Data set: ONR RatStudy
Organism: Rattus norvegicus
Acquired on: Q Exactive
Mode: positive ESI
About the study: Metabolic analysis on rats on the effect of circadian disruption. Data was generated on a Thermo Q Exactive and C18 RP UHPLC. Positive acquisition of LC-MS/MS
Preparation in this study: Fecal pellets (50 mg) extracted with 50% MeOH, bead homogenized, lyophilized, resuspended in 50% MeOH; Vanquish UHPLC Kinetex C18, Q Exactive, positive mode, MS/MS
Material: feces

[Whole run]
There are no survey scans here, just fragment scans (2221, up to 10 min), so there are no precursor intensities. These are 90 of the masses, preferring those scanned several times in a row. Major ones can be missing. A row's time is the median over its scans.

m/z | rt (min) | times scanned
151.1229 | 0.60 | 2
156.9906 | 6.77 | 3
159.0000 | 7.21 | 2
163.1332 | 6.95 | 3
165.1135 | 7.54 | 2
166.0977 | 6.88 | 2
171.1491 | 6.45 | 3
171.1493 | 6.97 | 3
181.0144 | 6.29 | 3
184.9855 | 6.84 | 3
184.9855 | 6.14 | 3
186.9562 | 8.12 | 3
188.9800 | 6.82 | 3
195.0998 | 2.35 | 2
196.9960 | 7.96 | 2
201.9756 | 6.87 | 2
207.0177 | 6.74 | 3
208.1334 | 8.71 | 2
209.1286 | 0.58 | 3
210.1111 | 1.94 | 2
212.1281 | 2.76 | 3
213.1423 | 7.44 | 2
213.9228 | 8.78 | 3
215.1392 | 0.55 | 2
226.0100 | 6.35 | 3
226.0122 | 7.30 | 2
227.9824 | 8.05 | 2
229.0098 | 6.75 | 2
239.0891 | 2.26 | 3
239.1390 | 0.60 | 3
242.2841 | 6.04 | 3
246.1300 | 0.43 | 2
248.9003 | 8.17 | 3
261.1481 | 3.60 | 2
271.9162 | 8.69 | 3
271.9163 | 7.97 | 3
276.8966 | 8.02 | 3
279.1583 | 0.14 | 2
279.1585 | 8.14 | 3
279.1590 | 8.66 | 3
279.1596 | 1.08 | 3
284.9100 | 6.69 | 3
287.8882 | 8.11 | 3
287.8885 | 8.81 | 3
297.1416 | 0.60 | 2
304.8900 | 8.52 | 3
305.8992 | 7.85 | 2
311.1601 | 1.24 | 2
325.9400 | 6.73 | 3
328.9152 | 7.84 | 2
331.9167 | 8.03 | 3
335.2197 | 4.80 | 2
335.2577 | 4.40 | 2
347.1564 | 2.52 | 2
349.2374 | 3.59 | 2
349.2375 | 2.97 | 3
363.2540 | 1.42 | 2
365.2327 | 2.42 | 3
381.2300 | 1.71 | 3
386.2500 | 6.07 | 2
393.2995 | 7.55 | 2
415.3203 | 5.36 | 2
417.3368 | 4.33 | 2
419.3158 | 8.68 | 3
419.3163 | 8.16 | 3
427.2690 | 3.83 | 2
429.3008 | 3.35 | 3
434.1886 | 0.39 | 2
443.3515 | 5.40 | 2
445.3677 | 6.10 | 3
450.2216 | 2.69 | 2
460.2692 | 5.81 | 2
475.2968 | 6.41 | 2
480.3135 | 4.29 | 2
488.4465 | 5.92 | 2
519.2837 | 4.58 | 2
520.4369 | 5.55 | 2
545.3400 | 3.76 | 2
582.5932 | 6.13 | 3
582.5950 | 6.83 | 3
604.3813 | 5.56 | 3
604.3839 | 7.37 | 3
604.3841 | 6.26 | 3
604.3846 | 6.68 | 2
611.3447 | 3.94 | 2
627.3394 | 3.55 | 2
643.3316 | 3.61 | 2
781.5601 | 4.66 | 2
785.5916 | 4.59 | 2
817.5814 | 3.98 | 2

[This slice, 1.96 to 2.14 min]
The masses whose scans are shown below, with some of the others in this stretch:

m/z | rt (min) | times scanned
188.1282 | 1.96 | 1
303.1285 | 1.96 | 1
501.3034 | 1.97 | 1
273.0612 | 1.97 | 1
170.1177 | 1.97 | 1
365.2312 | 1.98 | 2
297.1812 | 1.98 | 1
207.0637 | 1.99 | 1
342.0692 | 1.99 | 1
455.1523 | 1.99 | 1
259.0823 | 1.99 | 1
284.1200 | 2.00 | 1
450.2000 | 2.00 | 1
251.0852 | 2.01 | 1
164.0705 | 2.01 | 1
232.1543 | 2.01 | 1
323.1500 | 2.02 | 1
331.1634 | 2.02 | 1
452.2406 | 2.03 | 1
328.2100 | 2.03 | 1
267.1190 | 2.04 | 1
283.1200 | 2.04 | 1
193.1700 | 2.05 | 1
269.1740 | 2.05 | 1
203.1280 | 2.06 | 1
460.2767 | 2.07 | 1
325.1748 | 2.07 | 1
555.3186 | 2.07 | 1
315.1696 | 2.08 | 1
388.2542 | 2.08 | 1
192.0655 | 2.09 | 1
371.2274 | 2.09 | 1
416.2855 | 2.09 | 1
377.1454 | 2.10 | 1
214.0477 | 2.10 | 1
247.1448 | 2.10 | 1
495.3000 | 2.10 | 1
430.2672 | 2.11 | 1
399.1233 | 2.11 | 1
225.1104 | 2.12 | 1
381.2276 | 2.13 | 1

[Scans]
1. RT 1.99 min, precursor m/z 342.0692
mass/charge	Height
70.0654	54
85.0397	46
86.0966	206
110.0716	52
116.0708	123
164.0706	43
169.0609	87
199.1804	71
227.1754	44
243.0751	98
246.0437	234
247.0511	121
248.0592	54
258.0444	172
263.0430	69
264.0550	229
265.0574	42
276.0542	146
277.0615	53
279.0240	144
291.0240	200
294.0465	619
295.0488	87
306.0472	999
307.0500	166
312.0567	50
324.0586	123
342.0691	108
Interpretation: Mass differences fit H2O to 324.0586, 2 H2O to 306.0472. Low-mass fragments fit 116.0708 C5H10NO2+, 86.0966 C5H12N+, 70.0654 C4H8N+.

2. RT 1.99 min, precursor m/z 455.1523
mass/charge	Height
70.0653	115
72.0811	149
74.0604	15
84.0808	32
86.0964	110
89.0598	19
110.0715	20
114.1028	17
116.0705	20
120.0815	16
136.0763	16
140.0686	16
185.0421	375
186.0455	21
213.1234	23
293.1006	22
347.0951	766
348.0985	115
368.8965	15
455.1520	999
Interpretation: Low-mass fragments fit 86.0964 C5H12N+, 72.0811 C4H10N+, 70.0653 C4H8N+.

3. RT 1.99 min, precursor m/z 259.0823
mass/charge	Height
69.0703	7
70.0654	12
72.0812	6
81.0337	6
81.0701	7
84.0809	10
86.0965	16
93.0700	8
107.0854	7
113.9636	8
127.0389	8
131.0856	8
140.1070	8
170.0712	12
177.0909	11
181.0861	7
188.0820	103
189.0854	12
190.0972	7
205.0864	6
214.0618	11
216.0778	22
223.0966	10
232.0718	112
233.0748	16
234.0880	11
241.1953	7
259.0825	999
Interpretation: Ion C12H11N4O3+, likely [M+H]+ of C12H10N4O3; structure open. Class: Pteridines and derivatives.
Assigned peaks: m/z 259.0825 C12H11N4O3+ precursor; m/z 232.0718 C11H10N3O3+ (HCN lost); m/z 216.0778 C11H10N3O2+ (HNCO lost); m/z 214.0618 C11H8N3O2+ (CH3NO lost); m/z 188.0820 C10H10N3O+ (C2HNO2 lost); m/z 170.0712 C10H8N3+ (C2H3NO3 lost); m/z 131.0856 C10H11+; m/z 127.0389 C6H7O3+; m/z 81.0337 C5H5O+

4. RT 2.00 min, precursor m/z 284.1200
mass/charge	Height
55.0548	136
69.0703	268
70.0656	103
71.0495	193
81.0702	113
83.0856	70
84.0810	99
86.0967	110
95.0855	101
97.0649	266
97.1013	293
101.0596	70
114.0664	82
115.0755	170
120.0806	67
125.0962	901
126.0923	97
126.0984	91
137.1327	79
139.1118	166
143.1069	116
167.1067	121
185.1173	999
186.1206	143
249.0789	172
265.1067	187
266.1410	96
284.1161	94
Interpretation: Low-mass fragments fit 120.0806 C8H10N+, 86.0967 C5H12N+, 84.0810 C5H10N+, 83.0856 C6H11+, 81.0702 C6H9+, 70.0656 C4H8N+, 69.0703 C5H9+, 55.0548 C4H7+.

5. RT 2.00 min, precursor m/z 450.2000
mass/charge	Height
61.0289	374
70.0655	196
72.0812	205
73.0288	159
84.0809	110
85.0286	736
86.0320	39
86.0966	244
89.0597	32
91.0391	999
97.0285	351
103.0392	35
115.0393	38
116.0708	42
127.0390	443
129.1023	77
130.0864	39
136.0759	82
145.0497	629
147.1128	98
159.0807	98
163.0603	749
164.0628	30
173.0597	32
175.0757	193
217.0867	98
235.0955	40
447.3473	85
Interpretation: Composition C19H32NO11+; not identified further.
Assigned peaks: m/z 217.0867 C13H13O3+; m/z 175.0757 C11H11O2+; m/z 163.0603 C6H11O5+; m/z 159.0807 C11H11O+; m/z 145.0497 C6H9O4+; m/z 127.0390 C6H7O3+; m/z 97.0285 C5H5O2+; m/z 91.0391 C3H7O3+; m/z 85.0286 C4H5O2+; m/z 73.0288 C3H5O2+; m/z 61.0289 C2H5O2+

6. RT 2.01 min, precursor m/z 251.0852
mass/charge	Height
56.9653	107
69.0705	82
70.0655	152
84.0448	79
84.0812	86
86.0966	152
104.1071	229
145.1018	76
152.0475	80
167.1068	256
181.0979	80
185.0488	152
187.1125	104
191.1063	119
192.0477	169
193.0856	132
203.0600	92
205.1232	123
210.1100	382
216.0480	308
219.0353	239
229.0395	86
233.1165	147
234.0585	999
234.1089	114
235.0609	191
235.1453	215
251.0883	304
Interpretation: Tentative composition C12H15N2O2S+. A better scan would help confirm this.

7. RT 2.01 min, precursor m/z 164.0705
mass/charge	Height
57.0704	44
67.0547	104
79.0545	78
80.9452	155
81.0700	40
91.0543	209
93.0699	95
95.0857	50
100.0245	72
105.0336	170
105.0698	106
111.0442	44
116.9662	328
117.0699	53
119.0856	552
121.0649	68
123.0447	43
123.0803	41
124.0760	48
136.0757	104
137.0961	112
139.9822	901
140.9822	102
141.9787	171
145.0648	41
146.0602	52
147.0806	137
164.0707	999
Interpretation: Ion C9H10NO2+, likely [M+H]+ of C9H9NO2; structure open. Much of the strong signal is not assigned to this ion.

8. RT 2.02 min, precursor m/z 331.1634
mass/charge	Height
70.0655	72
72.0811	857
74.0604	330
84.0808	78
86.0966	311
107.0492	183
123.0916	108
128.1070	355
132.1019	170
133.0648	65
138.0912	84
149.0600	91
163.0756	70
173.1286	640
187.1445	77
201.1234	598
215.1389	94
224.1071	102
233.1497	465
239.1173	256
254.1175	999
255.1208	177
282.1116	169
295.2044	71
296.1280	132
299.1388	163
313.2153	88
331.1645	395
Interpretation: Mass differences fit CH4O to 299.1388, H2O + NH3 to 296.1280. Low-mass fragments fit 123.0916 C7H11N2+, 86.0966 C5H12N+, 84.0808 C5H10N+, 74.0604 C3H8NO+, 72.0811 C4H10N+, 70.0655 C4H8N+. Ranked ion formulas (unconfirmed): C18H23N2O4+ 0.35.

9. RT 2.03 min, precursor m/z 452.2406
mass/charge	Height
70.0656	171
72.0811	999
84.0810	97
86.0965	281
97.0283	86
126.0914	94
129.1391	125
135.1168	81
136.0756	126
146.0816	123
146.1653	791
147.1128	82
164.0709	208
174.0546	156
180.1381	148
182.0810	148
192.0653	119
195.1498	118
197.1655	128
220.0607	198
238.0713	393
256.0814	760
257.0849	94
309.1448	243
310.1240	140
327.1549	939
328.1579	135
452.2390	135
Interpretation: Low-mass fragments fit 146.1653 C7H20N3+, 146.0816 C6H12NO3+, 135.1168 C10H15+, 129.1391 C7H17N2+, 86.0965 C5H12N+, 84.0810 C5H10N+, 72.0811 C4H10N+, 70.0656 C4H8N+.

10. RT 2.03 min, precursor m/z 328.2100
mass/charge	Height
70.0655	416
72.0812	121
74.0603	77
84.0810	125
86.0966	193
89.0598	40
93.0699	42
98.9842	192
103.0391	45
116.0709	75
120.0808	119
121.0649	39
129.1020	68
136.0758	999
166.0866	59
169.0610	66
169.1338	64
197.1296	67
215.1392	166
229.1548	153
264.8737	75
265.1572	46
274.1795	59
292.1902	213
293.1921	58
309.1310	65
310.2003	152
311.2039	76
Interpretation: Mass differences fit H2O to 310.2003, 2 H2O to 292.1902. Low-mass fragments fit 120.0808 C8H10N+, 116.0709 C5H10NO2+, 86.0966 C5H12N+, 84.0810 C5H10N+, 74.0603 C3H8NO+, 72.0812 C4H10N+, 70.0655 C4H8N+. Ranked ion formulas (unconfirmed): C15H31NNaO5+ 0.11.

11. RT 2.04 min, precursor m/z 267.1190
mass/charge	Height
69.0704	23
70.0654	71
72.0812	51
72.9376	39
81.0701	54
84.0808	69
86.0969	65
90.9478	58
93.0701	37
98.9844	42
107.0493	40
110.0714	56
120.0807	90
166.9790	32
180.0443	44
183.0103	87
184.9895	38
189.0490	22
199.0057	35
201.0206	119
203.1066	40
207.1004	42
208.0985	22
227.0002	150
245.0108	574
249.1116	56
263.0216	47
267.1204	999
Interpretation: Low-mass fragments fit 93.0701 C7H9+, 81.0701 C6H9+, 72.0812 C4H10N+, 70.0654 C4H8N+.

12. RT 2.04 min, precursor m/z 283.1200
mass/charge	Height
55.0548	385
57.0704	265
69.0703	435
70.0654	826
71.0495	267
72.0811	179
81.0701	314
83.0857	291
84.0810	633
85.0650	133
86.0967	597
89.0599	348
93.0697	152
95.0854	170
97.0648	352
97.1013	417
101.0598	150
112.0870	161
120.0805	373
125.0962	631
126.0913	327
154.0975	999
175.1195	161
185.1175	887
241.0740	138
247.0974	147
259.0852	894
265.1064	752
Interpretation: Mass differences fit C3H6 to 241.0740. Low-mass fragments fit 120.0805 C8H10N+, 97.1013 C7H13+, 95.0854 C7H11+, 93.0697 C7H9+, 89.0599 C4H9O2+, 86.0967 C5H12N+, 84.0810 C5H10N+, 83.0857 C6H11+, 81.0701 C6H9+, 72.0811 C4H10N+, 70.0654 C4H8N+, 69.0703 C5H9+, 57.0704 C4H9+, 55.0548 C4H7+.

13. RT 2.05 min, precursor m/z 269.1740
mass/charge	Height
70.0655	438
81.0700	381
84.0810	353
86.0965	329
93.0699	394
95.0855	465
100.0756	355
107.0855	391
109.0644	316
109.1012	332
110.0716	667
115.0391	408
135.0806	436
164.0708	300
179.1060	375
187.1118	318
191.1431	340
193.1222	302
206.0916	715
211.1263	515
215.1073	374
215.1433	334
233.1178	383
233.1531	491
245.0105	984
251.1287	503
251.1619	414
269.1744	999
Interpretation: Mass differences fit 2 H2O to 233.1531, 3 H2O to 215.1433. Low-mass fragments fit 115.0391 C5H7O3+, 109.1012 C8H13+, 107.0855 C8H11+, 95.0855 C7H11+, 93.0699 C7H9+, 86.0965 C5H12N+, 84.0810 C5H10N+, 81.0700 C6H9+, 70.0655 C4H8N+.

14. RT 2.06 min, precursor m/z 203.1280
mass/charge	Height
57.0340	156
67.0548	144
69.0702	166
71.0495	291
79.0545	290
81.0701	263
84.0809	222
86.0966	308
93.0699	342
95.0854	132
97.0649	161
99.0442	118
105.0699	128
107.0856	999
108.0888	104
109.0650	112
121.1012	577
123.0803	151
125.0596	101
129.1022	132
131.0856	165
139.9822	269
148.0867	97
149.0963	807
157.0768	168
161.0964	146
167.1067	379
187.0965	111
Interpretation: Mass differences fit 2 H2O to 167.1067, 3 H2O to 149.0963. Low-mass fragments fit 95.0854 C7H11+, 86.0966 C5H12N+, 84.0809 C5H10N+, 81.0701 C6H9+, 69.0702 C5H9+, 67.0548 C5H7+, 57.0340 C3H5O+.

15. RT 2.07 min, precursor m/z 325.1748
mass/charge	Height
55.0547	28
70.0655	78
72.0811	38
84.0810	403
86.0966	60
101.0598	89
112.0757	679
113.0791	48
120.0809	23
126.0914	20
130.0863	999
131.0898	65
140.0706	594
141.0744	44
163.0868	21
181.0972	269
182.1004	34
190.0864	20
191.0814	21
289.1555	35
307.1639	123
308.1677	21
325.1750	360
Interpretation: Tentative composition C16H25N2O5+.
Assigned peaks: m/z 325.1750 C16H25N2O5+ precursor; m/z 307.1639 C16H23N2O4+ (H2O lost); m/z 181.0972 C9H13N2O2+; m/z 140.0706 C7H10NO2+; m/z 130.0863 C6H12NO2+; m/z 112.0757 C6H10NO+; m/z 101.0598 C5H9O2+; m/z 86.0966 C5H12N+; m/z 84.0810 C5H10N+; m/z 70.0655 C4H8N+

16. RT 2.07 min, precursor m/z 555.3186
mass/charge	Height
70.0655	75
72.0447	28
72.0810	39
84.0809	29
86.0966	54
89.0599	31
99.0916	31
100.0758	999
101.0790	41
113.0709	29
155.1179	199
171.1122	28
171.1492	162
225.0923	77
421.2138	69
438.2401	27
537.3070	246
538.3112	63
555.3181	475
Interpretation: Tentative composition C30H43N4O6+. A better scan would help confirm this.
Assigned peaks: m/z 555.3181 C30H43N4O6+ precursor; m/z 537.3070 C30H41N4O5+ (H2O lost); m/z 421.2138 C25H29N2O4+; m/z 225.0923 C15H13O2+; m/z 171.1492 C9H19N2O+; m/z 155.1179 C8H15N2O+; m/z 100.0758 C5H10NO+; m/z 86.0966 C5H12N+; m/z 70.0655 C4H8N+

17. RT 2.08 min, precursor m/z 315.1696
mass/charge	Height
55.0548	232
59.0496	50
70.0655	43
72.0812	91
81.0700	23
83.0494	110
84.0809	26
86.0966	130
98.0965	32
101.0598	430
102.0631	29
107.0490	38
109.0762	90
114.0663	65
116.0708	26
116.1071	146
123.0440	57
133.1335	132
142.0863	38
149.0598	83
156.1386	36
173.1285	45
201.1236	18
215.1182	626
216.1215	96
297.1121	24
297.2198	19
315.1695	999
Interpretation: Ranked ion formulas (unconfirmed): C18H23N2O3+ 0.56. The first would be C18H22N2O3 as [M+H]+. Under C18H23N2O3+: fragments: 215.1182 C13H15N2O+, 173.1285 C8H17N2O2+, 156.1386 C9H18NO+, 149.0598 C9H9O2+, 142.0863 C7H12NO2+, 133.1335 C6H17N2O+, 123.0440 C7H7O2+, 116.1071 C6H14NO+, 116.0708 C5H10NO2+, 109.0762 C6H9N2+, 107.0490 C7H7O+, 101.0598 C5H9O2+, 98.0965 C6H12N+, 86.0966 C5H12N+, 84.0809 C5H10N+, 83.0494 C5H7O+, 72.0812 C4H10N+, 70.0655 C4H8N+, 59.0496 C3H7O+, 55.0548 C4H7+.

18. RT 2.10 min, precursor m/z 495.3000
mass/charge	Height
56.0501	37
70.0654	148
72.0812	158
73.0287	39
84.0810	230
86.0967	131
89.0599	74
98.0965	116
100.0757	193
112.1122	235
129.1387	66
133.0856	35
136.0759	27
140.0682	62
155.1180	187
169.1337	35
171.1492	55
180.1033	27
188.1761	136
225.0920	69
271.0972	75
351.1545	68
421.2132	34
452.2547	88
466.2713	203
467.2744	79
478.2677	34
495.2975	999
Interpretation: Ion C28H39N4O4+, likely [M+H]+ of C28H38N4O4; structure open. Class: Macrolactams.
Assigned peaks: m/z 495.2975 C28H39N4O4+ precursor; m/z 478.2677 C28H36N3O4+ (NH3 lost); m/z 466.2713 C27H36N3O4+ (CH3N lost); m/z 452.2547 C26H34N3O4+ (C2H5N lost); m/z 421.2132 C25H29N2O4+ (C3H10N2 lost); m/z 225.0920 C15H13O2+; m/z 188.1761 C9H22N3O+; m/z 171.1492 C9H19N2O+; m/z 169.1337 C9H17N2O+; m/z 155.1180 C8H15N2O+; m/z 140.0682 C5H8N4O+•; m/z 136.0759 C8H10NO+; m/z 129.1387 C7H17N2+; m/z 112.1122 C7H14N+; m/z 100.0757 C5H10NO+; m/z 98.0965 C6H12N+; m/z 86.0967 C5H12N+; m/z 84.0810 C5H10N+; m/z 73.0287 C3H5O2+; m/z 72.0812 C4H10N+; m/z 70.0654 C4H8N+; m/z 56.0501 C3H6N+
Ranked candidates for C28H38N4O4 [M+H]+: O=C1CC2NCCCNCCCCN(CCCN1)C(=O)CCc1ccc(O)c(c1)Oc1ccc2cc1 (in silico) (17%); O=C1CC2NCCCNCCCCN(CCCN1)C(=O)C(Cc1ccc(O)cc1)c1cc2ccc1O (in silico) (3%); not listed (80%)

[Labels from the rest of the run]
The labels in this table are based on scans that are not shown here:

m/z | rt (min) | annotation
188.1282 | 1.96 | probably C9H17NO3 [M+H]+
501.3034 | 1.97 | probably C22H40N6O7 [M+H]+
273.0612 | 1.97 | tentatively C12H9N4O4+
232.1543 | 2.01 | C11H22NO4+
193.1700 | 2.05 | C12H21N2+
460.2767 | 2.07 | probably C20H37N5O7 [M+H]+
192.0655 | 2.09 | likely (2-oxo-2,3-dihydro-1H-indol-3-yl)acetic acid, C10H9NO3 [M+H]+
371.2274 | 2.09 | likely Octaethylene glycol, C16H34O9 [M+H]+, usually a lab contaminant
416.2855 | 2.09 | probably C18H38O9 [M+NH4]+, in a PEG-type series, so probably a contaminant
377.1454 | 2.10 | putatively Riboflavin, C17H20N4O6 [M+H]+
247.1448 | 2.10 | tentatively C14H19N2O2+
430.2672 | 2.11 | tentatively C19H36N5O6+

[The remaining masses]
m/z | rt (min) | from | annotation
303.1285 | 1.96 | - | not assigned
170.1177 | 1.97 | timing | probably [M+H-H2O]+ of the molecule that gives 188.1282 (C9H17NO3)
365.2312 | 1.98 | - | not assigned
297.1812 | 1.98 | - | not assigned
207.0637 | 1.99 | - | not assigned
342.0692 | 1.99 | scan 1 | not assigned
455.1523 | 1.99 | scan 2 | not assigned
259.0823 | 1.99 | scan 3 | probably C12H10N4O3 [M+H]+
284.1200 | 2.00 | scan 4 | not assigned
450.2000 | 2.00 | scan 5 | C19H32NO11+
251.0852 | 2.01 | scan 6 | tentatively C12H15N2O2S+
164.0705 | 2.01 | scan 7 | probably C9H9NO2 [M+H]+ (the spectrum may be mixed)
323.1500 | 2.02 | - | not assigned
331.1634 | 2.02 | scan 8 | not assigned
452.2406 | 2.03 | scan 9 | not assigned
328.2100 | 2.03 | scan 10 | not assigned
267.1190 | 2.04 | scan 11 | not assigned
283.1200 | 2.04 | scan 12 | not assigned
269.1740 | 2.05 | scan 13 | not assigned
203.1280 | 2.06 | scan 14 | not assigned
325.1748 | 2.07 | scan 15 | tentatively C16H25N2O5+
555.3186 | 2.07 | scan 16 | tentatively C30H43N4O6+
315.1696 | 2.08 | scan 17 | not assigned
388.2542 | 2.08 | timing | probably [M+NH4]+ of the molecule that gives 371.2274 (likely Octaethylene glycol), usually a lab contaminant
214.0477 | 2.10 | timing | probably [M+Na]+ of the molecule that gives 192.0655 (likely (2-oxo-2,3-dihydro-1H-indol-3-yl)acetic acid)
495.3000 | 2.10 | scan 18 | probably C28H38N4O4 [M+H]+
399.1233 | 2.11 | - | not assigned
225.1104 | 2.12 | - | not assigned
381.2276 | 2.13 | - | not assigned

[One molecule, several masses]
- At 1.96 min, 2 masses probably come from one molecule, C9H17NO3: 188.1282 [M+H]+ and 170.1177 [M+H-H2O]+.
- At 2.09 min, 2 masses probably come from one molecule, likely (2-oxo-2,3-dihydro-1H-indol-3-yl)acetic acid (C10H9NO3): 192.0655 [M+H]+ and 214.0477 [M+Na]+.
- At 2.09 min, 2 masses probably come from one molecule, likely Octaethylene glycol (C16H34O9), usually a lab contaminant: 371.2274 [M+H]+ and 388.2542 [M+NH4]+.